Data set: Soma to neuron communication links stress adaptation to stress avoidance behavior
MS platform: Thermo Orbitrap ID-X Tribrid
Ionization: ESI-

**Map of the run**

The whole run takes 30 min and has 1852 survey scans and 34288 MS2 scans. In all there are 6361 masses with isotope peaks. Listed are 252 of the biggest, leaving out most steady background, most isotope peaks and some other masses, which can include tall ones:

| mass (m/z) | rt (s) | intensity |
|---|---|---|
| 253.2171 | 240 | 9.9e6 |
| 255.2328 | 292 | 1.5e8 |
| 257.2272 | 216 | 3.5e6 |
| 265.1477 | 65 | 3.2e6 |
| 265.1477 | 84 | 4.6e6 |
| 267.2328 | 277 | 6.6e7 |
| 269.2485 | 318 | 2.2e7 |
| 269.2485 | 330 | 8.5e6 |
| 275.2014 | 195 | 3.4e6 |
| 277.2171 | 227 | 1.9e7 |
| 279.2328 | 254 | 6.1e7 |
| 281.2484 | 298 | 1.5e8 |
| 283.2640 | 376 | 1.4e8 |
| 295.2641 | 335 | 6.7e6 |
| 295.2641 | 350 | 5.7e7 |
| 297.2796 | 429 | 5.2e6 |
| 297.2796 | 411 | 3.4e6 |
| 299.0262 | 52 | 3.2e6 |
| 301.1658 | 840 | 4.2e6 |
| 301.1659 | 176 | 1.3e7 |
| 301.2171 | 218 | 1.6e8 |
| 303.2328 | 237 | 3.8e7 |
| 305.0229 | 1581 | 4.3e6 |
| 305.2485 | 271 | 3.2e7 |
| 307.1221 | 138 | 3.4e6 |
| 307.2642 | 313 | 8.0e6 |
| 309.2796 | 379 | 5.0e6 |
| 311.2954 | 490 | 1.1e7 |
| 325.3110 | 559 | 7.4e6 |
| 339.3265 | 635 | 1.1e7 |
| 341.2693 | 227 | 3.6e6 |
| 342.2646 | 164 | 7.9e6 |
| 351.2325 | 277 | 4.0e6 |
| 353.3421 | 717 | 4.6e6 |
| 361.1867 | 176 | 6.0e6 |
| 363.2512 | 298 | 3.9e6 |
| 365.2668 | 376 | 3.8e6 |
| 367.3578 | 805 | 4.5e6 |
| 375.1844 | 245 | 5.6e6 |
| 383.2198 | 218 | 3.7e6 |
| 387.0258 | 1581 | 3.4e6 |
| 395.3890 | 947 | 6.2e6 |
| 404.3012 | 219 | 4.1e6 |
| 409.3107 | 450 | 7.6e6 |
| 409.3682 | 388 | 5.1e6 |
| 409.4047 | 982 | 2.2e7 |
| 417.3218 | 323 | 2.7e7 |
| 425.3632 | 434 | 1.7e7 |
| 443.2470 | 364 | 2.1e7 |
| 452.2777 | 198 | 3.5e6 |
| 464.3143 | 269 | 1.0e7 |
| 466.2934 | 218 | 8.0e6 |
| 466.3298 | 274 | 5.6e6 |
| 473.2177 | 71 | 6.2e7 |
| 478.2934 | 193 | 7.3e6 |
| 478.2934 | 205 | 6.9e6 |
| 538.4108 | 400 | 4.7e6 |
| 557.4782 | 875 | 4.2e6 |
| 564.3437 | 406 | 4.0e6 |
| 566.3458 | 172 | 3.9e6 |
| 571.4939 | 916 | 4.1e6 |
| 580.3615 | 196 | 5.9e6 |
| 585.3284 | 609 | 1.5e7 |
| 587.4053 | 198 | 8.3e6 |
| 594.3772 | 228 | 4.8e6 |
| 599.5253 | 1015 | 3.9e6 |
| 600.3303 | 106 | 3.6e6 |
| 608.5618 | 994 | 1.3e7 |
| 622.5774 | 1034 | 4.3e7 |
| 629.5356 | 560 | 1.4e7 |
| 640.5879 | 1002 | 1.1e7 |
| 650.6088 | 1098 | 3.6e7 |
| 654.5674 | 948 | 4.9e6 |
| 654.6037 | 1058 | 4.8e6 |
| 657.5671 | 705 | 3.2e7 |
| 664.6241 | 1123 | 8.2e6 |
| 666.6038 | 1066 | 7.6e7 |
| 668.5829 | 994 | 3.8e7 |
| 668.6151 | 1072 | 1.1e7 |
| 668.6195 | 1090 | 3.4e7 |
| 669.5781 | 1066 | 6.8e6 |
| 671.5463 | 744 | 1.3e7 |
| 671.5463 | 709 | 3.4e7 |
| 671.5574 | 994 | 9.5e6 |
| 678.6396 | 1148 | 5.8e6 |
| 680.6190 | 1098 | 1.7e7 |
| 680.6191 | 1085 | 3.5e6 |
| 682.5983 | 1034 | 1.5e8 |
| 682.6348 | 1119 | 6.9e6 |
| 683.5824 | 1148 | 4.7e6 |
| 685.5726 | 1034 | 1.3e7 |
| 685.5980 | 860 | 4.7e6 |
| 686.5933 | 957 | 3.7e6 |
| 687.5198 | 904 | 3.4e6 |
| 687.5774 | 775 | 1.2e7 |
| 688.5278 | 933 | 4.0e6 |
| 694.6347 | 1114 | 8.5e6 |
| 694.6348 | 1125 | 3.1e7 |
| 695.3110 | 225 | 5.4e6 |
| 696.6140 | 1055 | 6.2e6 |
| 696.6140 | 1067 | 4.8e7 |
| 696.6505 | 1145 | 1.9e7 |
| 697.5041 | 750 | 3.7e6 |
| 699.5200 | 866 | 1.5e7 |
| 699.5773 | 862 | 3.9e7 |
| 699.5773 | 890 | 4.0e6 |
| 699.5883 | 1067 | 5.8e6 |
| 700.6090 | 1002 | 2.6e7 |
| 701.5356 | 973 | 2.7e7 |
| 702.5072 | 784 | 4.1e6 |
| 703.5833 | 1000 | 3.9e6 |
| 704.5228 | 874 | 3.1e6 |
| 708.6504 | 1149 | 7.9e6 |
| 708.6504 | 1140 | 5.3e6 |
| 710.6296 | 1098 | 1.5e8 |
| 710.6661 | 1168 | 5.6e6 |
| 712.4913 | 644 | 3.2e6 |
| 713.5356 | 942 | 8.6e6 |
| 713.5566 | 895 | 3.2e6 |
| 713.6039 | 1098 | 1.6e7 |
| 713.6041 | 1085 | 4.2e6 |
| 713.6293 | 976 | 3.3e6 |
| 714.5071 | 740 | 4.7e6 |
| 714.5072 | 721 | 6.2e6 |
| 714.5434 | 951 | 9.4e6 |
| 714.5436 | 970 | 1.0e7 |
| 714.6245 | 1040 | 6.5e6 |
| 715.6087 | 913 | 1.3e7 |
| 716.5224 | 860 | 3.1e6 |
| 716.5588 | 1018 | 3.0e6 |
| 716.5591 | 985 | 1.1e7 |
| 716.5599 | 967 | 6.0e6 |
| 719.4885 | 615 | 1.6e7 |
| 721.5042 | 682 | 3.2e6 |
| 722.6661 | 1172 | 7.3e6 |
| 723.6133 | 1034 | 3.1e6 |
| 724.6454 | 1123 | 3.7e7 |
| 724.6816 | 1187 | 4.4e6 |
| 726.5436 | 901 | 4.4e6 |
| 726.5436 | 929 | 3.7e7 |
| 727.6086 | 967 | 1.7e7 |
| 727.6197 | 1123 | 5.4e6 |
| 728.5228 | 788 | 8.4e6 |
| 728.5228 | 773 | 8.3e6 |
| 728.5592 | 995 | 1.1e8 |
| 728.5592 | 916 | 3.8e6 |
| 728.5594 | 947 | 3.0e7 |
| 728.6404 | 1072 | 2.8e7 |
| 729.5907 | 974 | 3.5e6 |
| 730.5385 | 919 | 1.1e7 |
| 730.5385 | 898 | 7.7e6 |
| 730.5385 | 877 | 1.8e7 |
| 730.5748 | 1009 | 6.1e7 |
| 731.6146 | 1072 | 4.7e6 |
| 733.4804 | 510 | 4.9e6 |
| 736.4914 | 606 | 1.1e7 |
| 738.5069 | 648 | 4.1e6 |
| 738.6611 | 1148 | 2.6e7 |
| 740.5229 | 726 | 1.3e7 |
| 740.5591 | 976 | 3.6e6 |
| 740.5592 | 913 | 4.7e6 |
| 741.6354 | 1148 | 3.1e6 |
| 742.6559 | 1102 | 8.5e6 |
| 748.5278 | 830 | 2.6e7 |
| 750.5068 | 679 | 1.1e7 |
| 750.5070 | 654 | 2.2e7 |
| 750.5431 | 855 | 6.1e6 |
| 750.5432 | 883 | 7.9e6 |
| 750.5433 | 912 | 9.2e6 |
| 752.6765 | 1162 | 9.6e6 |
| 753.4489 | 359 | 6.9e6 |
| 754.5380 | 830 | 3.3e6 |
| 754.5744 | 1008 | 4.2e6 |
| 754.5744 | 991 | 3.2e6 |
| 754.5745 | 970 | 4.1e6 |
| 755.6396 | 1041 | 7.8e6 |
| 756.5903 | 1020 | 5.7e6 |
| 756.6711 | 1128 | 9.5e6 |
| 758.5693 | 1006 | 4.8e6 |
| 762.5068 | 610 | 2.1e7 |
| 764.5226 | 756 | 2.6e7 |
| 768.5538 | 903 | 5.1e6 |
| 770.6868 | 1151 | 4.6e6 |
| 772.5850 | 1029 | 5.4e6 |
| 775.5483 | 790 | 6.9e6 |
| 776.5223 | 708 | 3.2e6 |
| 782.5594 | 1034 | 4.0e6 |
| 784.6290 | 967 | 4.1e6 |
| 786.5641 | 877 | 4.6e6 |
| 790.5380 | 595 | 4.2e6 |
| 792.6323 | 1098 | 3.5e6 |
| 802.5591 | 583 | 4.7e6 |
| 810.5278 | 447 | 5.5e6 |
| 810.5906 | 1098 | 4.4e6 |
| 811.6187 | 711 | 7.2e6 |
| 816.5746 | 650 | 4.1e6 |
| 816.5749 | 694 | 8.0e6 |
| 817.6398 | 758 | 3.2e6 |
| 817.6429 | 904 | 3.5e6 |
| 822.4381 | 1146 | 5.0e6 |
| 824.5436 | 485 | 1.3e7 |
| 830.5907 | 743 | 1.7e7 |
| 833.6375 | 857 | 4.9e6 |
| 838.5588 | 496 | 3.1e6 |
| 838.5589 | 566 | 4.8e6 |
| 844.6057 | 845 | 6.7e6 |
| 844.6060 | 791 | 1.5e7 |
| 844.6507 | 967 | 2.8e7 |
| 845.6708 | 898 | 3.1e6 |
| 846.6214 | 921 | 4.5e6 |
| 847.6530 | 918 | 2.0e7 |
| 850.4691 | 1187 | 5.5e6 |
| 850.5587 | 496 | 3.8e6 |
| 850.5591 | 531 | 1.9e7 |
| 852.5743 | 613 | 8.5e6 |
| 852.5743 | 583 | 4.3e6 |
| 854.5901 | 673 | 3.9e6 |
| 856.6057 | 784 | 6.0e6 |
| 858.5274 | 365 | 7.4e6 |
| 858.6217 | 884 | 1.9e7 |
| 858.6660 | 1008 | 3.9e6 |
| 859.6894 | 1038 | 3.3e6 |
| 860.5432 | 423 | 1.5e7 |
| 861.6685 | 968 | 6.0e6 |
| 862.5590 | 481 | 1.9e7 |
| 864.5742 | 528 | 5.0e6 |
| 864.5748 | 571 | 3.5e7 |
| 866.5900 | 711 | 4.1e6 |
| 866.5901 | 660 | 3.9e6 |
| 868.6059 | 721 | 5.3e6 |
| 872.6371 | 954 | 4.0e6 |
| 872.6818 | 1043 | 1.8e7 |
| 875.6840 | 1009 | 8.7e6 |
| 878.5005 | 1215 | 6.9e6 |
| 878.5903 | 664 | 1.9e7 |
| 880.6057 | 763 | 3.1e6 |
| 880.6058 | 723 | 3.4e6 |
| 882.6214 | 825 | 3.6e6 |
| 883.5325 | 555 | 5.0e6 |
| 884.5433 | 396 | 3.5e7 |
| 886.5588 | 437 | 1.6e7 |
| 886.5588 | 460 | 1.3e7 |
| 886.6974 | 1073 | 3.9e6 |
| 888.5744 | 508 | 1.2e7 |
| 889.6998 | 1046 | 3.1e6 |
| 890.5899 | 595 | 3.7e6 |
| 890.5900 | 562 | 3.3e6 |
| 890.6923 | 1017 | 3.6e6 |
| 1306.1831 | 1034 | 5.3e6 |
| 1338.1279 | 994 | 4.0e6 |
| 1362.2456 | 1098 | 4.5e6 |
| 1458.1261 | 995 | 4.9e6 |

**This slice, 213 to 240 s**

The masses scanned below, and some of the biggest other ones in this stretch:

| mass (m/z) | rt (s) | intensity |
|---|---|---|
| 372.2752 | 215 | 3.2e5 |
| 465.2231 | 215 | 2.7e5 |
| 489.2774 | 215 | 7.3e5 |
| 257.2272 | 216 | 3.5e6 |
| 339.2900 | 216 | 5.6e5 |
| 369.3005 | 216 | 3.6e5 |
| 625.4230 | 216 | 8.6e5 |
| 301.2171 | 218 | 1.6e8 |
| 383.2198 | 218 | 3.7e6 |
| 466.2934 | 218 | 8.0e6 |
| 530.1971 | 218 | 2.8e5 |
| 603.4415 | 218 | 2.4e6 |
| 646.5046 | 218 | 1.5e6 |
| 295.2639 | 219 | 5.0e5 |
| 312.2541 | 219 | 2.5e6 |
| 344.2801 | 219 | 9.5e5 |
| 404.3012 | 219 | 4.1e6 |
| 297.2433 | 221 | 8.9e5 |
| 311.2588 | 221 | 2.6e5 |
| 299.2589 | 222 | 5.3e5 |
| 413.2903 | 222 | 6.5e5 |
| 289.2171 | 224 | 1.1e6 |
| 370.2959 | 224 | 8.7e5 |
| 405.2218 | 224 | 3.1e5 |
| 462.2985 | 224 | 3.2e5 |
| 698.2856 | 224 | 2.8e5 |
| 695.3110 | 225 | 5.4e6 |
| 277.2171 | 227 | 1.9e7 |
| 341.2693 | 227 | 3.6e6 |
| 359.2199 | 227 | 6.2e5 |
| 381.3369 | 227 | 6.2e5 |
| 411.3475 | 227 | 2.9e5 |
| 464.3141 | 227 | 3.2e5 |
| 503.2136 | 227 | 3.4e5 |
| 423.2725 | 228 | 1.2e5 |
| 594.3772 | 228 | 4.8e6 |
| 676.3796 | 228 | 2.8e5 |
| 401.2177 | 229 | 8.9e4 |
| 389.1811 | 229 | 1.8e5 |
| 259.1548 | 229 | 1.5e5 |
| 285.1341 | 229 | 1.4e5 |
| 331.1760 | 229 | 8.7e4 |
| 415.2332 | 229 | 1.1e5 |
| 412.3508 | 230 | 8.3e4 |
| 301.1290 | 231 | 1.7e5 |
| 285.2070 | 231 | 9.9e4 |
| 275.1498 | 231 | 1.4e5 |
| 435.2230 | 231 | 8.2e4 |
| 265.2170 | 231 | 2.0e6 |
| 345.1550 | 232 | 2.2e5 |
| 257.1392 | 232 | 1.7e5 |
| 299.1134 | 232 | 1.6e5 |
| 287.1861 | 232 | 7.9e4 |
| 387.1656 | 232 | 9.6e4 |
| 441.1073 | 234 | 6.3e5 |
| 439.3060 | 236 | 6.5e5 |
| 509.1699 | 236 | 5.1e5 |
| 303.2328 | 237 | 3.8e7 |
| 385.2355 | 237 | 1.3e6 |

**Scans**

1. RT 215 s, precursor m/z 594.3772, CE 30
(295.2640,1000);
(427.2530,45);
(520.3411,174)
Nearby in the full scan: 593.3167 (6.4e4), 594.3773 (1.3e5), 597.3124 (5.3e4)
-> Tentatively the lipid LPC 19:1 (C27H54NO7P, [M+CH3COO]-). A better scan would help confirm this. (p = 0.54).
Fragment ions:
  295.2640 = C19H35O2-
  520.3411 = C26H51NO7P- (loss of C3H6O2)

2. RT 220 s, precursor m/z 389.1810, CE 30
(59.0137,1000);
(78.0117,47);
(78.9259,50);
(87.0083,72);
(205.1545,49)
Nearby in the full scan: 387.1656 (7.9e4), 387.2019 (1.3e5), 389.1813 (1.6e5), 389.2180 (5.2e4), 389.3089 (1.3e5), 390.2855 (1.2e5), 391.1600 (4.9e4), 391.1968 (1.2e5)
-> Best ion formula, uncertain: C18H29O9-. (p = 0.57) The spectrum may be mixed.
Fragment ions:
  59.0137 = C2H3O2-
  87.0083 = C3H3O3-

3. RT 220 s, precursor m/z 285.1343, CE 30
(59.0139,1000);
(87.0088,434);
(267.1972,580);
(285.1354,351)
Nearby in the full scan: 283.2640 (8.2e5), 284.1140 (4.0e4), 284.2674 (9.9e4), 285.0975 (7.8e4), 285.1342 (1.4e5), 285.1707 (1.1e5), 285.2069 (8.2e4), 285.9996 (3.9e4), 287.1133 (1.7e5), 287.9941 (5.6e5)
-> Best ion formula, uncertain: C14H21O6-. (p = 0.57) The spectrum may be mixed.
Fragment ions:
  59.0139 = C2H3O2-
  87.0088 = C3H3O3- (loss of C11H18O3)
  285.1354 = precursor

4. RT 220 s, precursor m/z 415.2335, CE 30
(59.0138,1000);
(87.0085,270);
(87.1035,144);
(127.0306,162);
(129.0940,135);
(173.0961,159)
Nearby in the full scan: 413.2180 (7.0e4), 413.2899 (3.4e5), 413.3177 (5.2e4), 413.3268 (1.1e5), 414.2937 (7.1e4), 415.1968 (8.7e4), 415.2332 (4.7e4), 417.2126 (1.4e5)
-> The ion is C21H35O8-. A better scan would help confirm this. (p = 0.97) The spectrum may be mixed.
Fragment ions:
  59.0138 = C2H3O2-
  87.0085 = C3H3O3-

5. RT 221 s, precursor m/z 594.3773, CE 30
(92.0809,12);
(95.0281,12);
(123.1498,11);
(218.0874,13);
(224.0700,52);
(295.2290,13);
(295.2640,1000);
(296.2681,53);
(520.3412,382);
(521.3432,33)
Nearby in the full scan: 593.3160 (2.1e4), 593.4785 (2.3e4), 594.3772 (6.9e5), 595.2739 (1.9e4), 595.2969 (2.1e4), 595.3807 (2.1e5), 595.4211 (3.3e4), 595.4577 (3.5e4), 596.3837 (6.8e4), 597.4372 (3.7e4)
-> Tentatively the lipid LPC 19:1 (C27H54NO7P, [M+CH3COO]-). (p = 0.59).
Fragment ions:
  224.0700 = C7H15NO5P-
  295.2640 = C19H35O2-
  520.3412 = C26H51NO7P- (loss of C3H6O2)

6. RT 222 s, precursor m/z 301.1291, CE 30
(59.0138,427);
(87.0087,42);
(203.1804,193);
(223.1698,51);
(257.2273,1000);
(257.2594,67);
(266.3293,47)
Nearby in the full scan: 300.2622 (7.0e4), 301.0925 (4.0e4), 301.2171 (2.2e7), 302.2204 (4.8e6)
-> Best ion formula, uncertain: C14H21O7-. A better scan would help confirm this. The spectrum may be mixed.

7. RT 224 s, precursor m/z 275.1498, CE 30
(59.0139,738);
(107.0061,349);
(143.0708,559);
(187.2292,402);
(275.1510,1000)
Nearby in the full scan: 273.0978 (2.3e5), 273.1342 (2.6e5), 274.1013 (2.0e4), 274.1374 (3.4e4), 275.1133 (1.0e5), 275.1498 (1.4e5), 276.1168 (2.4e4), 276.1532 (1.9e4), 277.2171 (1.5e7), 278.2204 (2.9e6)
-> The ion is C13H23O6-. (p = 0.92).
Fragment ions:
  59.0139 = C2H3O2-
  143.0708 = C7H11O3- (loss of C6H12O3)
  275.1510 = precursor

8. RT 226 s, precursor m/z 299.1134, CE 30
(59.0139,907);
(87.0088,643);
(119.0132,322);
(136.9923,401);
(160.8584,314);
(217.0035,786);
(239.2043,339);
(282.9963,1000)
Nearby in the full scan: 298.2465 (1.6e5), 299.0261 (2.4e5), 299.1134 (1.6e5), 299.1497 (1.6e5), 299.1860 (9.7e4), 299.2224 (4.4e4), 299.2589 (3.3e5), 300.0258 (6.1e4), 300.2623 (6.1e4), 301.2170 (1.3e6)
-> The ion is C14H19O7-. A better scan would help confirm this. The spectrum may be mixed.

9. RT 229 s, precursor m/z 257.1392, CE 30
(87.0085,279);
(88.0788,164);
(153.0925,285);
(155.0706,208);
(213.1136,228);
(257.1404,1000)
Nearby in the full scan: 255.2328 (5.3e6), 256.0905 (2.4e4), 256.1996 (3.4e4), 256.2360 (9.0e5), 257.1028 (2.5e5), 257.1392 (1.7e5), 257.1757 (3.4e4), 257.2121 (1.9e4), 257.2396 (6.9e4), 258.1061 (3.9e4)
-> The ion is C13H21O5-. (p = 0.92).
Fragment ions:
  87.0085 = C3H3O3- (loss of C10H18O2)
  153.0925 = C9H13O2- (loss of C4H8O3)
  155.0706 = C8H11O3- (loss of C5H10O2)
  213.1136 = C11H17O4- (loss of C2H4O)
  257.1404 = precursor

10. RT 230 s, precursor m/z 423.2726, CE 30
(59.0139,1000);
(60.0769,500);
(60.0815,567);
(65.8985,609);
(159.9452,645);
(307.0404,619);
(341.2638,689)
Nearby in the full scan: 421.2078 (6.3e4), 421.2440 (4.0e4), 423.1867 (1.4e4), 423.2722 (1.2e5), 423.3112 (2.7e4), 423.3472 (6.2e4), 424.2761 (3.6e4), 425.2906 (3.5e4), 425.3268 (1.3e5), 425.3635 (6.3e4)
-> The ion is C22H40NaO6-. Another ion of the same compound would help confirm this. Much of the strong signal is not assigned to this ion.

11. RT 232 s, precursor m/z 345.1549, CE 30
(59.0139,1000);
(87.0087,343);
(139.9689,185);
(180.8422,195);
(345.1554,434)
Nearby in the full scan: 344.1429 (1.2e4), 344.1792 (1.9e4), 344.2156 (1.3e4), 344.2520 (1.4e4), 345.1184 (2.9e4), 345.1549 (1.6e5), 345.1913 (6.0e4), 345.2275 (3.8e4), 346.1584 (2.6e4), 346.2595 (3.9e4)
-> The ion is C16H25O8-. (p = 0.91).
Fragment ions:
  59.0139 = C2H3O2-
  87.0087 = C3H3O3-
  345.1554 = precursor

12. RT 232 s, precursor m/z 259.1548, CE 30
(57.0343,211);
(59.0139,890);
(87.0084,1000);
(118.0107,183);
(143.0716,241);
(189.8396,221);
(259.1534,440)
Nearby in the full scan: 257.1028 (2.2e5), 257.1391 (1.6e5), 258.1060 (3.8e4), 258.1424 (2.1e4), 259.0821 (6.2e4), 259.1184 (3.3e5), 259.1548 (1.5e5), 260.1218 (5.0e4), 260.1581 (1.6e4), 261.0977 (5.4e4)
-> The ion is C13H23O5-. (p = 0.99).
Fragment ions:
  57.0343 = C3H5O-
  59.0139 = C2H3O2-
  87.0084 = C3H3O3- (loss of C10H20O2)
  143.0716 = C7H11O3- (loss of C6H12O2)
  259.1534 = precursor

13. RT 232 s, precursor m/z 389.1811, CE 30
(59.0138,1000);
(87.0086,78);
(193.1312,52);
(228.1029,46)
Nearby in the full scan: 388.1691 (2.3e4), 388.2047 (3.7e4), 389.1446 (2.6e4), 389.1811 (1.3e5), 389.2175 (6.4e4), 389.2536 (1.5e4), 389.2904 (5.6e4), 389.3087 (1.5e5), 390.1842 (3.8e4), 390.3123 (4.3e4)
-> The ion is C18H29O9-. (p = 0.95).
Fragment ions:
  59.0138 = C2H3O2-
  87.0086 = C3H3O3-

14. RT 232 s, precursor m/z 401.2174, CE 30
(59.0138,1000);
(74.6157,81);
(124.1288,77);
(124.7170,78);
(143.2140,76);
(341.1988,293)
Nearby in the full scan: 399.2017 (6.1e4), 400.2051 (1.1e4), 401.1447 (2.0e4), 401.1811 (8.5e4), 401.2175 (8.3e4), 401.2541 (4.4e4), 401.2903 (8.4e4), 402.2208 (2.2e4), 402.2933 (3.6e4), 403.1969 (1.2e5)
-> The ion is C20H33O8-. (p = 1.00) The spectrum may be mixed.
Fragment ions:
  59.0138 = C2H3O2-

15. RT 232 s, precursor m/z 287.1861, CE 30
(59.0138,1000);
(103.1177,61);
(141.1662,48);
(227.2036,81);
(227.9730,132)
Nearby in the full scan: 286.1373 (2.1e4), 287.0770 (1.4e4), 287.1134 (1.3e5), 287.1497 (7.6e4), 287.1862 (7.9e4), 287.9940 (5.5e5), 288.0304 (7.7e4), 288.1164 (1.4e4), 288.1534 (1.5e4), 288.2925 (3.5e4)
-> C15H27O5-; most likely C15H28O5 as [M-H]-. No structure assigned. (p = 0.73) The spectrum may be mixed.
Fragment ions:
  59.0138 = C2H3O2-

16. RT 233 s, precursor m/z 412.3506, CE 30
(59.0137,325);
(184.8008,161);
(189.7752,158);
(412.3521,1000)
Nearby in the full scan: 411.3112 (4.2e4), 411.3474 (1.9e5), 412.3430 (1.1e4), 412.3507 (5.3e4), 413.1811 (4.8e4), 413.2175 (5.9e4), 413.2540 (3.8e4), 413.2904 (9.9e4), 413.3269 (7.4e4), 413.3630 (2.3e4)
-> The ion is C25H47O4-. The selected precursor is its M+1 isotope peak. (p = 0.95) The spectrum may be mixed.

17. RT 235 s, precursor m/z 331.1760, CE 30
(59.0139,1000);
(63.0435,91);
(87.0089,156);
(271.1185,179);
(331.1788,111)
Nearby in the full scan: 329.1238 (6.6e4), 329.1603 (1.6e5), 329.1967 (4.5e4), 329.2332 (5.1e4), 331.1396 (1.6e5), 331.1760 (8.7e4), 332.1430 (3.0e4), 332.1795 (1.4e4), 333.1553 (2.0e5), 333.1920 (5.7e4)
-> The ion is C16H27O7-. (p = 0.98).
Fragment ions:
  59.0139 = C2H3O2-
  87.0089 = C3H3O3-
  271.1185 = C13H19O6- (loss of C3H8O)
  331.1788 = precursor

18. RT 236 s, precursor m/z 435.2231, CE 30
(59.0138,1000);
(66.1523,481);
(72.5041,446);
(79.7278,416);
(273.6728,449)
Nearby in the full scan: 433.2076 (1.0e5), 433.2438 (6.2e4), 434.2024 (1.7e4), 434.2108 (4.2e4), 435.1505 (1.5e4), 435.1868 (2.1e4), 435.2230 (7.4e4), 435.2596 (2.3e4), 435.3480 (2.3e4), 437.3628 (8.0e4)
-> The ion is C20H35O10-. A better scan would help confirm this. The spectrum may be mixed.

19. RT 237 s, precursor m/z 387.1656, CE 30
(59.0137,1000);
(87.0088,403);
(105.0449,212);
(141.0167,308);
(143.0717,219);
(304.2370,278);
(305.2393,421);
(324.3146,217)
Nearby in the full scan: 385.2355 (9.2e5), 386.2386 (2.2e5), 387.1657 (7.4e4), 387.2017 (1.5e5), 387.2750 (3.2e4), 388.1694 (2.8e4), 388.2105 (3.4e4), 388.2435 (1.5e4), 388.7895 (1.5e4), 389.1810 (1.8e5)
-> The ion is C18H27O9-. A better scan would help confirm this. (p = 0.96) The spectrum may be mixed.
Fragment ions:
  59.0137 = C2H3O2-
  87.0088 = C3H3O3-
  143.0717 = C7H11O3-

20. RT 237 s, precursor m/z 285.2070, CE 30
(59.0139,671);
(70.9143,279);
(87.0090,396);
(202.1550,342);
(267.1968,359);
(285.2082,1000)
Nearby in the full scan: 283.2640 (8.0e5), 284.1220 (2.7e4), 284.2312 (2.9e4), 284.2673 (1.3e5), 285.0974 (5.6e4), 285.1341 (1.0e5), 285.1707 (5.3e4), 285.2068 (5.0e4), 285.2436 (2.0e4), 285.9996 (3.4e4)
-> The ion is C16H29O4-. (p = 0.98).
Fragment ions:
  59.0139 = C2H3O2-
  87.0090 = C3H3O3- (loss of C13H26O)
  267.1968 = C16H27O3- (loss of H2O)
  285.2082 = precursor

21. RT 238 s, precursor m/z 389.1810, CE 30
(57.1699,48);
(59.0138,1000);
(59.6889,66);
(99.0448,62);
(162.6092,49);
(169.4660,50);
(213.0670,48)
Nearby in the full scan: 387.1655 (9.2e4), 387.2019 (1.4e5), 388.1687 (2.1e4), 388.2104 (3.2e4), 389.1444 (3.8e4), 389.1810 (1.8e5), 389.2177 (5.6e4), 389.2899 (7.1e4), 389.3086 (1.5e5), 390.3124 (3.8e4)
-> The ion is C18H29O9-. (p = 0.96) The spectrum may be mixed.
Fragment ions:
  59.0138 = C2H3O2-
  99.0448 = C5H7O2-

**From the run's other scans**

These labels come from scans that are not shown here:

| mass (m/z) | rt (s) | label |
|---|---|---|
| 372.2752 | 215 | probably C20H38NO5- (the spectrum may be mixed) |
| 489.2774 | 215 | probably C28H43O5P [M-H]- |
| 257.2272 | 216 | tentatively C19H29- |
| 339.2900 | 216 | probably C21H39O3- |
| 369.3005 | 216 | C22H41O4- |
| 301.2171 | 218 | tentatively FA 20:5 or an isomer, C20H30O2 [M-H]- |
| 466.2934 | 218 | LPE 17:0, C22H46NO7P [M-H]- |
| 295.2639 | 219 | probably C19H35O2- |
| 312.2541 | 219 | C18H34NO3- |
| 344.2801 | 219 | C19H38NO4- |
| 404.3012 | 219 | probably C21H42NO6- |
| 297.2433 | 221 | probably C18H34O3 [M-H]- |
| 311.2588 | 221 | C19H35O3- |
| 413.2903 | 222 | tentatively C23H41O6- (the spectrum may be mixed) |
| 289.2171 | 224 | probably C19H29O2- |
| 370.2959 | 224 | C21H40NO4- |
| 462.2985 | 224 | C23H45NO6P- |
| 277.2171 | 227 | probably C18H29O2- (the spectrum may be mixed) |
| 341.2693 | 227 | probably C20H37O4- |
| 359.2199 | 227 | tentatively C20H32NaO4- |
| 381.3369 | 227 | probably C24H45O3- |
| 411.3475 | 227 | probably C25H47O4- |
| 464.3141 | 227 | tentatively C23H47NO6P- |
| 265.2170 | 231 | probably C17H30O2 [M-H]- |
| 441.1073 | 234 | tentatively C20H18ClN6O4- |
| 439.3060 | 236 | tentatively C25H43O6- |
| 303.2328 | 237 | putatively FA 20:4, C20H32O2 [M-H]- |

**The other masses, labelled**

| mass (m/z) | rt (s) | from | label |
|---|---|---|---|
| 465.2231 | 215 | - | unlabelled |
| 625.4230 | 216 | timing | probably [2M+Na-2H]- of the molecule that gives 301.2171 (tentatively FA 20:5 or an isomer) |
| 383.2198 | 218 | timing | probably [M-H+CH3COONa]- of the molecule that gives 301.2171 (tentatively FA 20:5 or an isomer) |
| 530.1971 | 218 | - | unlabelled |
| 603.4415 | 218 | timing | probably [2M-H]- of the molecule that gives 301.2171 (tentatively FA 20:5 or an isomer) |
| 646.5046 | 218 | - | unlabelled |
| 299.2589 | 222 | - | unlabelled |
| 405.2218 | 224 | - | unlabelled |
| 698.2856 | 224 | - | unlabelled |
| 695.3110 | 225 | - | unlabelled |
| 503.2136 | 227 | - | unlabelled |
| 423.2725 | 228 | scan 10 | probably C22H40NaO6- (the spectrum may be mixed) |
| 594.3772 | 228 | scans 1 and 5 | tentatively LPC 19:1, C27H54NO7P [M+CH3COO]- |
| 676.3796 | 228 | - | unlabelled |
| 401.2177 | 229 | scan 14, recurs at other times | C20H33O8- (the spectrum may be mixed) (perhaps background, or a peak's tail) |
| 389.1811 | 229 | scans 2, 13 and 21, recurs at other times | tentatively C18H29O9- (the spectrum may be mixed) (perhaps background, or a peak's tail) |
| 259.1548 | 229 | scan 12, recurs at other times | C13H23O5- (perhaps background, or a peak's tail) |
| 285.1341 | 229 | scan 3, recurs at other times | tentatively C14H21O6- (the spectrum may be mixed) (perhaps background, or a peak's tail) |
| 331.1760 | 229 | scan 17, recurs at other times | C16H27O7- (perhaps background, or a peak's tail) |
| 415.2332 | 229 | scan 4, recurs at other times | probably C21H35O8- (the spectrum may be mixed) (perhaps background, or a peak's tail) |
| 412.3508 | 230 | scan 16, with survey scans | probably an isotope peak of 411.3475 |
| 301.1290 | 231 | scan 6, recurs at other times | tentatively C14H21O7- (the spectrum may be mixed) (perhaps background, or a peak's tail) |
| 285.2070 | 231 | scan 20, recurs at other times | C16H29O4- (perhaps background, or a peak's tail) |
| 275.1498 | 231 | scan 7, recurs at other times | C13H23O6- (perhaps background, or a peak's tail) |
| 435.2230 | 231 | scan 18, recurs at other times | probably C20H35O10- (the spectrum may be mixed) (perhaps background, or a peak's tail) |
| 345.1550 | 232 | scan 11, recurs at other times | C16H25O8- (perhaps background, or a peak's tail) |
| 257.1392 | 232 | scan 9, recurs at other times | C13H21O5- (perhaps background, or a peak's tail) |
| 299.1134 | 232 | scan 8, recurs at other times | probably C14H19O7- (the spectrum may be mixed) (perhaps background, or a peak's tail) |
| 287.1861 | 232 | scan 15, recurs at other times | probably C15H28O5 [M-H]- (the spectrum may be mixed) (perhaps background, or a peak's tail) |
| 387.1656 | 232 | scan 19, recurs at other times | probably C18H27O9- (the spectrum may be mixed) (perhaps background, or a peak's tail) |
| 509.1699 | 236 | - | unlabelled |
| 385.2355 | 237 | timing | probably [M-H+CH3COONa]- of the molecule that gives 303.2328 (putatively FA 20:4) |

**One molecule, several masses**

- At 218 s, 4 masses probably come from one molecule, tentatively FA 20:5 or an isomer (C20H30O2): 301.2171 [M-H]-, 383.2198 [M-H+CH3COONa]-, 603.4415 [2M-H]- and 625.4230 [2M+Na-2H]-.
- At 237 s, 2 masses probably come from one molecule, putatively FA 20:4 (C20H32O2): 303.2328 [M-H]- and 385.2355 [M-H+CH3COONa]-.